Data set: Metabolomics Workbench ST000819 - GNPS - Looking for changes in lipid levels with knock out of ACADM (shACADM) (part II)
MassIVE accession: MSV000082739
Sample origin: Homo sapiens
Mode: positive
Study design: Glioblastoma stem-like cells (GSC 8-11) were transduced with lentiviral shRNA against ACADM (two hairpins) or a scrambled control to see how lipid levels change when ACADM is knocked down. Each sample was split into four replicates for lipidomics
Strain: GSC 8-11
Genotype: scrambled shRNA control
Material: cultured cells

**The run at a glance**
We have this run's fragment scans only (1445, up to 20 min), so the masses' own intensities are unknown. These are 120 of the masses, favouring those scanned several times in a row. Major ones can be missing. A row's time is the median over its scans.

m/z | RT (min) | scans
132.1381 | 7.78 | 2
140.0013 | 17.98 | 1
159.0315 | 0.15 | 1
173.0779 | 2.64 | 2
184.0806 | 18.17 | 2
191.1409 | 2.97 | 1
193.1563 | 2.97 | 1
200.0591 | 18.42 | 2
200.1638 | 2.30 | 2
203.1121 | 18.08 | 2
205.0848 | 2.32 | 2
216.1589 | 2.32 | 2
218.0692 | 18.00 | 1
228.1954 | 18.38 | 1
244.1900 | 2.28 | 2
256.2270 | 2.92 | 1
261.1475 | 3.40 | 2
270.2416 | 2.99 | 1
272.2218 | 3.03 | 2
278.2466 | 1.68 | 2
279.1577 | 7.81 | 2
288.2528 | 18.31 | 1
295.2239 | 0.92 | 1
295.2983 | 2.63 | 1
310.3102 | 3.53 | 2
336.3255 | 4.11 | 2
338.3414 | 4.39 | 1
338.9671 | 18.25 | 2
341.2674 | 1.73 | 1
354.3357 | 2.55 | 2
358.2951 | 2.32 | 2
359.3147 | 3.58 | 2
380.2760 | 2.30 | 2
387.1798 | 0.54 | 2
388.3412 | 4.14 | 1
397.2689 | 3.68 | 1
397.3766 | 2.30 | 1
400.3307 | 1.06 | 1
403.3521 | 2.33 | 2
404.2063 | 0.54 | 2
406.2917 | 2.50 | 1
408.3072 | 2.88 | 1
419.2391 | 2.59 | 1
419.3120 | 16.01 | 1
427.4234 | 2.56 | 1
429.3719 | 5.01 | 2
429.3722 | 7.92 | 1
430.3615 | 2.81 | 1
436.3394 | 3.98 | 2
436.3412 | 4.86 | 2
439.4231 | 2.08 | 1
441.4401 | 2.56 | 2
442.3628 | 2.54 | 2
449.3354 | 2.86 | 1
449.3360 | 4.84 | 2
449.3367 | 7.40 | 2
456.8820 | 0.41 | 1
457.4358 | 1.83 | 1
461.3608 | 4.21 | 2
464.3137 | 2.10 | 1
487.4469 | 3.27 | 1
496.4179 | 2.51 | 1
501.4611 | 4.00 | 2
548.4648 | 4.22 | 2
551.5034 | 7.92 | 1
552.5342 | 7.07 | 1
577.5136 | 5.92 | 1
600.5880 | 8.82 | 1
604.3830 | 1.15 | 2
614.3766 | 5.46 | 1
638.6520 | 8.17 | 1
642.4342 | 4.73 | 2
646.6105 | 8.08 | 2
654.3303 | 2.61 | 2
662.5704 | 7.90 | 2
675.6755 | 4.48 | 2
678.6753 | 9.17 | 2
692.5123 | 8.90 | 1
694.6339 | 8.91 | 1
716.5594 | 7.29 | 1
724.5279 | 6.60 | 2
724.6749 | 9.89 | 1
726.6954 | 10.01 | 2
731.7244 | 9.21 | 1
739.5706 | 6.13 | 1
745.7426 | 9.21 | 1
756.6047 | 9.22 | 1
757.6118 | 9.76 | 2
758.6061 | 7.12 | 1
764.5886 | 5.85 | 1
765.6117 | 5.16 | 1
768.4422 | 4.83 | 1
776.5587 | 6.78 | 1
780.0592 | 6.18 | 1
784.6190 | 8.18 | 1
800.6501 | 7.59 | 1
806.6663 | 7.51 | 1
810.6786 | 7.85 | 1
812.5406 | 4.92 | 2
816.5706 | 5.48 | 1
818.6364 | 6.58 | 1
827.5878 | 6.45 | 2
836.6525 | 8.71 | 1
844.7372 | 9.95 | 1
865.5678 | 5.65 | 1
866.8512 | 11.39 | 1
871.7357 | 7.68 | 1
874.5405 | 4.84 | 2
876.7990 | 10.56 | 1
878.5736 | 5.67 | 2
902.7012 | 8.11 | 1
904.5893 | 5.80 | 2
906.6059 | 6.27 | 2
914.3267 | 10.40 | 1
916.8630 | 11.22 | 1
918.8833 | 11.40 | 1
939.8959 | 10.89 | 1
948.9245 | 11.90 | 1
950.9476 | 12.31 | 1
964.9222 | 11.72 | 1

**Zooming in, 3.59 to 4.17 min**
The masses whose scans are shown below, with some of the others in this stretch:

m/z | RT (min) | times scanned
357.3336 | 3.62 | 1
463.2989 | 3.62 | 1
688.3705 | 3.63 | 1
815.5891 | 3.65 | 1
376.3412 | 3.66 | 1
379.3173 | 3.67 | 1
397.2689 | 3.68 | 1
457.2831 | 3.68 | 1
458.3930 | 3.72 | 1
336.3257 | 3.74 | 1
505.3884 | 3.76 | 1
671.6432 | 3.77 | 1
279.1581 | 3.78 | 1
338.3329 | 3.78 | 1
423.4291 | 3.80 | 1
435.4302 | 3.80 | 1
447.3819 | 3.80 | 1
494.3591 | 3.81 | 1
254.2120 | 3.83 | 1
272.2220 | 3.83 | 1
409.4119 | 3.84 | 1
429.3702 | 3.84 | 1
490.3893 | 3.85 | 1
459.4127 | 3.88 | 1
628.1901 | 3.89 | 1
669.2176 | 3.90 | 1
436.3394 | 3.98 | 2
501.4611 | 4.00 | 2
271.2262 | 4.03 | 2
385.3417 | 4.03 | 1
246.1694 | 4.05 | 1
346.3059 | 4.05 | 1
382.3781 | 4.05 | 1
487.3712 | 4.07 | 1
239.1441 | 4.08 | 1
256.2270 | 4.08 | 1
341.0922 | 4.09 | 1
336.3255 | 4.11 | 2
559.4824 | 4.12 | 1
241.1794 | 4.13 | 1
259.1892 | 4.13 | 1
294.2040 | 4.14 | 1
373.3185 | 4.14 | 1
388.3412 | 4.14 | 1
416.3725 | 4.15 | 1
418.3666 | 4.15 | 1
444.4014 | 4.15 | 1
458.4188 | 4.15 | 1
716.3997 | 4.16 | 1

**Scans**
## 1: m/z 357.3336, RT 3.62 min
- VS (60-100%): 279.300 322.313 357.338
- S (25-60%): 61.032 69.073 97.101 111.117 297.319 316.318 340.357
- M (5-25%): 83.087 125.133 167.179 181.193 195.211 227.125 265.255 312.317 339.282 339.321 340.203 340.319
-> Fragments with one fitting formula: 167.179 C12H23+, 125.133 C9H17+, 111.117 C8H15+, 97.101 C7H13+.

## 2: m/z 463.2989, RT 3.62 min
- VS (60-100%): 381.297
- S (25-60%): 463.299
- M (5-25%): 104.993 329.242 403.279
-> Losses from the precursor: C2H4O2 to 403.279. Candidate ion formulas, none certain: C22H43N2O8+ 0.12.

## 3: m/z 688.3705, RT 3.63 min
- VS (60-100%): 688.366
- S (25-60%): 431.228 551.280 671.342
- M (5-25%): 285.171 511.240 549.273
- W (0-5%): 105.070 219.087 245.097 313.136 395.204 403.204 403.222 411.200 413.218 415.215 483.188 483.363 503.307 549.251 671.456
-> Losses from the precursor: NH3 to 671.342. Fragments with one fitting formula: 105.070 C8H9+. Candidate ion formulas, none certain: C37H54NO11+ 0.22; C41H49F3N3O3+ 0.09.

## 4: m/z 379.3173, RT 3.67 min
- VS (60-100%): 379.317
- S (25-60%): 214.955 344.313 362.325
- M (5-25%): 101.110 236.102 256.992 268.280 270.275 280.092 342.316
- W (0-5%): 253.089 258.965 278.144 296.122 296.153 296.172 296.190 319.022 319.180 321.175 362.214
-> Best ion formula, uncertain: C22H44NaO3+. This ion alone may not settle the call.

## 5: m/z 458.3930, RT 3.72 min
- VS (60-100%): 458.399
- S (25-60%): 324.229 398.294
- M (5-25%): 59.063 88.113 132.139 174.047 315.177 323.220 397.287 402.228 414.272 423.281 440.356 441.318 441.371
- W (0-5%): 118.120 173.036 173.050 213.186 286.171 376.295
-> Fragments with one fitting formula: 132.139 C7H18NO+, 88.113 C5H14N+.

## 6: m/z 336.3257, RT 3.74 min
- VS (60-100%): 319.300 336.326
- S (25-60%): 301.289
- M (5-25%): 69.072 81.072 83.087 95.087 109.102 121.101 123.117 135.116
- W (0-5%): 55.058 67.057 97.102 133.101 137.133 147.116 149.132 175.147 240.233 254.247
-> Composition C22H42NO+; not identified further. (p = 0.99).
Annotated peaks: 97.102: C7H13+; 109.102: C8H13+; 121.101: C9H13+; 123.117: C9H15+; 133.101: C10H13+; 135.116: C10H15+; 137.133: C10H17+ (loss of C12H25NO); 147.116: C11H15+; 149.132: C11H17+ (loss of C11H25NO); 175.147: C13H19+; 240.233: C15H30NO+ (loss of C7H12); 254.247: C16H32NO+ (loss of C6H10); 301.289: C22H37+ (loss of H2O + NH3); 319.300: C22H39O+ (loss of NH3); 336.326: C22H42NO+ precursor

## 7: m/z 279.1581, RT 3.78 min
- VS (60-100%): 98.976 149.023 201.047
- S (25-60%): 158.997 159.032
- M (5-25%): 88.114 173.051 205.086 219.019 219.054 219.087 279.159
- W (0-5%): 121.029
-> Reads as calcium adduct ion (CaC10H27N2O4+). (p = 0.73)

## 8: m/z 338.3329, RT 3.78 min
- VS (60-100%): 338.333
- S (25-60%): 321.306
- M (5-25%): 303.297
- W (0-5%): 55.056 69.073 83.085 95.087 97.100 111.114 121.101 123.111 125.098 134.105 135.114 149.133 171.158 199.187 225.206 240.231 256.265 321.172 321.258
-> Losses from the precursor: NH3 to 321.306, H2O + NH3 to 303.297. Fragments with one fitting formula: 121.101 C9H13+, 97.100 C7H13+, 83.085 C6H11+.

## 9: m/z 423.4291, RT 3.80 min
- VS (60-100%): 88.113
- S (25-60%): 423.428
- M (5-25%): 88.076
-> Best ion formula, uncertain: C27H55N2O+. This scan alone may not settle the call. (p = 0.72).
Annotated peaks: 88.076: C4H10NO+; 88.113: C5H14N+; 423.428: C27H55N2O+ precursor

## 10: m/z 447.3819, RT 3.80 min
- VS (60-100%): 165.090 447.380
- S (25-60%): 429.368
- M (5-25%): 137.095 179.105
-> C29H51O3+; most likely C29H50O3 as [M+H]+. No structure assigned. This scan alone may not settle the call. (p = 0.76).
Chance of each structure for C29H50O3 [M+H]+: 0.26 Tocopherylquinone, CC1=C(C)C(=O)C(CCC(C)(O)CCCC(C)CCCC(C)CCCC(C)C)=C(C)C1=O; 0.05 Cc1c(C)c2c(c(C)c1O)CCC(C)(CCCC(C)CC(O)CC(C)CCCC(C)C)O2; 0.04 13-hydroxy-alpha-tocopherol, Cc1c(C)c2c(c(C)c1O)CCC(C)(CCCC(C)CCCC(C)CCCC(C)CO)O2; 0.03 CCCCCCCCCCCCCCCCC(C)(O)CCC1=C(C)C(=O)C(C)=C(C)C1=O; 0.03 Cc1c(C)c2c(c(C)c1O)CCC(C)(CCCC(C)CCCC(C)CCCC(C)(C)O)O2; 0.59 other
Annotated peaks: 165.090: C10H13O2+; 447.380: C29H51O3+ precursor

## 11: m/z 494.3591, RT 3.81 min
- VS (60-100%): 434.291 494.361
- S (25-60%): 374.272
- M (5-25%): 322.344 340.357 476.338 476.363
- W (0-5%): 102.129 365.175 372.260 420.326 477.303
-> Composition C25H53NO6P+; not identified further. This scan alone may not settle the call.

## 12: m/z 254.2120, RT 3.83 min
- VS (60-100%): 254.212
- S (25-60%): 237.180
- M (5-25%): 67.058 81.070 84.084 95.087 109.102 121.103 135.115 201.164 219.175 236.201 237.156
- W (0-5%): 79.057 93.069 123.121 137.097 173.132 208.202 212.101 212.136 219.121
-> Best ion formula, uncertain: C15H28NO2+.

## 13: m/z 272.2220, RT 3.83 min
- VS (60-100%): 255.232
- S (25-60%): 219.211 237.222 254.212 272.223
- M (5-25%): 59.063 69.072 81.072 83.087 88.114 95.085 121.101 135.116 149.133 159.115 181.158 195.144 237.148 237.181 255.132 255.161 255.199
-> Best ion formula, uncertain: C15H30NO3+. Much of the strong signal is not assigned to this ion.

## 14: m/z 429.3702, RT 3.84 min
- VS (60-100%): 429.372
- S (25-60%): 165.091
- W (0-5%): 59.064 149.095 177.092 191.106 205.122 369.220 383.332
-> Elutes with scan 10, and the two masses fit one molecule, C29H50O3, as [M+H]+ there and [M+H-H2O]+ here. So this ion is probably C29H49O2+.
Chance of each structure for C29H48O2 [M+H]+: 0.26 Cc1c(C)c2c(c(C)c1O)CCC(C)(C=CCC(C)CCCC(C)CCCC(C)C)O2; 0.03 C=C(C)C(CCC(C)CCCC(C)C)CCC1(C)CCc2c(C)c(O)c(C)c(C)c2O1; 0.03 Cc1c(C)c2c(c(C)c1O)CCC(C)(CCCC(C)CCCC(C)CCC1CC1C)O2; 0.68 other
Annotated peaks: 149.095: C10H13O+; 165.091: C10H13O2+; 177.092: C11H13O2+; 191.106: C12H15O2+; 205.122: C13H17O2+; 383.332: C27H43O+ (loss of C2H6O); 429.372: C29H49O2+ precursor

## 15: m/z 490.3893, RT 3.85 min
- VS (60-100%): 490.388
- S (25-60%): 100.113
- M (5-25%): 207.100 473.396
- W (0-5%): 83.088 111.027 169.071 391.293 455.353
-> Best ion formula, uncertain: C30H52NO4+. This scan alone may not settle the call. (p = 0.61).
Annotated peaks: 100.113: C6H14N+; 207.100: C12H15O3+; 455.353: C30H47O3+ (loss of H2O + NH3); 490.388: C30H52NO4+ precursor

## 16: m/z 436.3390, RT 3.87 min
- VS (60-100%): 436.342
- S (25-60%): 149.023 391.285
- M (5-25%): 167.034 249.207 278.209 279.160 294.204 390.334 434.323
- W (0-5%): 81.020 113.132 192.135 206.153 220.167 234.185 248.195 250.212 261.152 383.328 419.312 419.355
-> Composition C26H46NO4+; not identified further. (p = 0.94). Class: Benzene and substituted derivatives. This scan alone may not settle the call.
Annotated peaks: 113.132: C8H17+; 149.023: C8H5O3+; 167.034: C8H7O4+; 206.153: C13H20NO+; 234.185: C15H24NO+; 249.207: C13H29O4+ (loss of C13H17N); 279.160: C16H23O4+ (loss of C10H23N); 294.204: C17H28NO3+ (loss of C9H18O); 390.334: C25H44NO2+ (loss of CH2O2); 391.285: C24H39O4+ (loss of C2H7N); 436.342: C26H46NO4+ precursor

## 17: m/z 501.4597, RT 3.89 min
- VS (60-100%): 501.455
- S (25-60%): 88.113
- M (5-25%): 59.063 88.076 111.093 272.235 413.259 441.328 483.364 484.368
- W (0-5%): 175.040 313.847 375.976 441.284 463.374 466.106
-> Fragments with one fitting formula: 88.113 C5H14N+, 88.076 C4H10NO+.

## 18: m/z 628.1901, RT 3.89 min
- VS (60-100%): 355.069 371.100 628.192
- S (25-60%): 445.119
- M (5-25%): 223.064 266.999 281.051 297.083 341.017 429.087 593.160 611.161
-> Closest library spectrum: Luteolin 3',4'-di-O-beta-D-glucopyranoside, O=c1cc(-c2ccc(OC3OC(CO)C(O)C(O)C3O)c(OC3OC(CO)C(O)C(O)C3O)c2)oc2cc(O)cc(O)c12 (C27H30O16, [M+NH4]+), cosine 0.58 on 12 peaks; too weak to name it.

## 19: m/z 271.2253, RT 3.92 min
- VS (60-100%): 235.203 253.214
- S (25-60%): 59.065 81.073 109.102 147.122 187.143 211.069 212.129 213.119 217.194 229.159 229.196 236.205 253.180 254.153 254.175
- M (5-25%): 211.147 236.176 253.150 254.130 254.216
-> Losses from the precursor: H2O to 253.214, 2 H2O to 235.203, 3 H2O to 217.194.

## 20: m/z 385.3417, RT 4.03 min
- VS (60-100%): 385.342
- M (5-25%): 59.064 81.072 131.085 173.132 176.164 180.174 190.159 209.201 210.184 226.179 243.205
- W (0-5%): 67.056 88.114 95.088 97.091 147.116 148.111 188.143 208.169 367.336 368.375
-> Best ion formula, uncertain: C22H45N2O3+. This scan alone may not settle the call. (p = 0.77).
Annotated peaks: 131.085: C10H11+; 147.116: C11H15+; 148.111: C10H14N+; 173.132: C13H17+; 176.164: C9H22NO2+; 180.174: C12H22N+; 188.143: C13H18N+; 190.159: C13H20N+; 208.169: C13H22NO+; 209.201: C13H25N2+ (loss of C9H20O3); 210.184: C13H24NO+ (loss of C9H21NO2); 226.179: C13H24NO2+ (loss of C9H21NO); 243.205: C13H27N2O2+ (loss of C9H18O); 385.342: C22H45N2O3+ precursor

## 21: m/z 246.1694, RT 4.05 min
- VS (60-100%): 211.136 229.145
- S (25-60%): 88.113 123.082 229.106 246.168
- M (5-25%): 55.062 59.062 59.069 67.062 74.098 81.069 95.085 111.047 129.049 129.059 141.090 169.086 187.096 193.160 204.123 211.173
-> Losses from the precursor: C3H9N to 187.096. Fragments with one fitting formula: 95.085 C7H11+.

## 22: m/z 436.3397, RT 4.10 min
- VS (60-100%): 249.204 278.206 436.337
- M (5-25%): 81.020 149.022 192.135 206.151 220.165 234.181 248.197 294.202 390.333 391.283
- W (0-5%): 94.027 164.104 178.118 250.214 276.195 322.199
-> Losses from the precursor: C2H7N to 391.283, CH2O2 to 390.333.

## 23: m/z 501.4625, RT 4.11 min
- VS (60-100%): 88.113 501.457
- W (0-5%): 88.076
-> Fragments with one fitting formula: 88.113 C5H14N+, 88.076 C4H10NO+. Candidate ion formulas, none certain: C29H61N2O4+ 0.16.

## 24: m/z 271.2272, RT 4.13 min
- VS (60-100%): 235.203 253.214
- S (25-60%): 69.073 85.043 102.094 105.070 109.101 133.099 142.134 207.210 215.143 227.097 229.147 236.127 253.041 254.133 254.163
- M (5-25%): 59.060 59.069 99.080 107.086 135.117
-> Fragments with one fitting formula: 109.101 C8H13+, 59.060 C2H7N2+.

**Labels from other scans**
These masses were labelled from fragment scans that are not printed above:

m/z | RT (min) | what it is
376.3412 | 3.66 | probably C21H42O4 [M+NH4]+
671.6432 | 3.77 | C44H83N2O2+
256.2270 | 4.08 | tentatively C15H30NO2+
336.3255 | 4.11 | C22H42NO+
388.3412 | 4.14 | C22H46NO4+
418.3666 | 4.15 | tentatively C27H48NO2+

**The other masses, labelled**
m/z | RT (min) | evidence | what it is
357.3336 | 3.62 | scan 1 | unlabelled
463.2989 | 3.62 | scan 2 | unlabelled
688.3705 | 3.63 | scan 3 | unlabelled
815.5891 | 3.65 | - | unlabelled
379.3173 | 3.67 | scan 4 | tentatively C22H44NaO3+
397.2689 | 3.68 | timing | probably [M+K]+ of the molecule that gives 376.3412 (C21H42O4)
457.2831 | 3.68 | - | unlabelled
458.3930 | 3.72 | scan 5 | unlabelled
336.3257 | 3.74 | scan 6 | C22H42NO+
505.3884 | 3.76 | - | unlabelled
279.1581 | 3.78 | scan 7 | probably a calcium adduct ion
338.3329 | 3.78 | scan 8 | unlabelled
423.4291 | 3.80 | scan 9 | tentatively C27H55N2O+
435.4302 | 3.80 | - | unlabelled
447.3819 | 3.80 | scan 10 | probably C29H50O3 [M+H]+
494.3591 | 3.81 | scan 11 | probably C25H53NO6P+
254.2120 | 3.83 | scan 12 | tentatively C15H28NO2+
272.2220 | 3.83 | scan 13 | tentatively C15H30NO3+ (the spectrum may be mixed)
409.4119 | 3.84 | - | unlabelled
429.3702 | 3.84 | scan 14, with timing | probably [M+H-H2O]+ of the molecule that gives 447.3819 (C29H50O3)
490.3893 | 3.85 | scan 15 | tentatively C30H52NO4+
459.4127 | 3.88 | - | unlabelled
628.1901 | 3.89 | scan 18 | unlabelled
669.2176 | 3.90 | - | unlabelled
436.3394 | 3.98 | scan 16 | probably C26H46NO4+
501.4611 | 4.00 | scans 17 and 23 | unlabelled
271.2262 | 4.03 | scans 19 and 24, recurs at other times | unlabelled (perhaps background, or a peak's tail)
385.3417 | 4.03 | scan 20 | tentatively C22H45N2O3+
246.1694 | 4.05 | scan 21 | unlabelled
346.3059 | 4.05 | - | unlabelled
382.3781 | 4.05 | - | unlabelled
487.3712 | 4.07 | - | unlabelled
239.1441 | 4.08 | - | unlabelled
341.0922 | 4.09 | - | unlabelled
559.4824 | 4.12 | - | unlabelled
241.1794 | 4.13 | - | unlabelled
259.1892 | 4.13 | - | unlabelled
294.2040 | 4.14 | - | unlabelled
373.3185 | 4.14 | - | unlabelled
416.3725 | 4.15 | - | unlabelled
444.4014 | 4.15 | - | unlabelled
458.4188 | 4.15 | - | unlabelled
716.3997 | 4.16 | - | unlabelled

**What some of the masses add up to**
- At 3.66 min, 2 masses probably come from one molecule, C21H42O4: 376.3412 [M+NH4]+ and 397.2689 [M+K]+.
- At 3.80 min, 2 masses probably come from one molecule, C29H50O3: 447.3819 [M+H]+ and 429.3702 [M+H-H2O]+.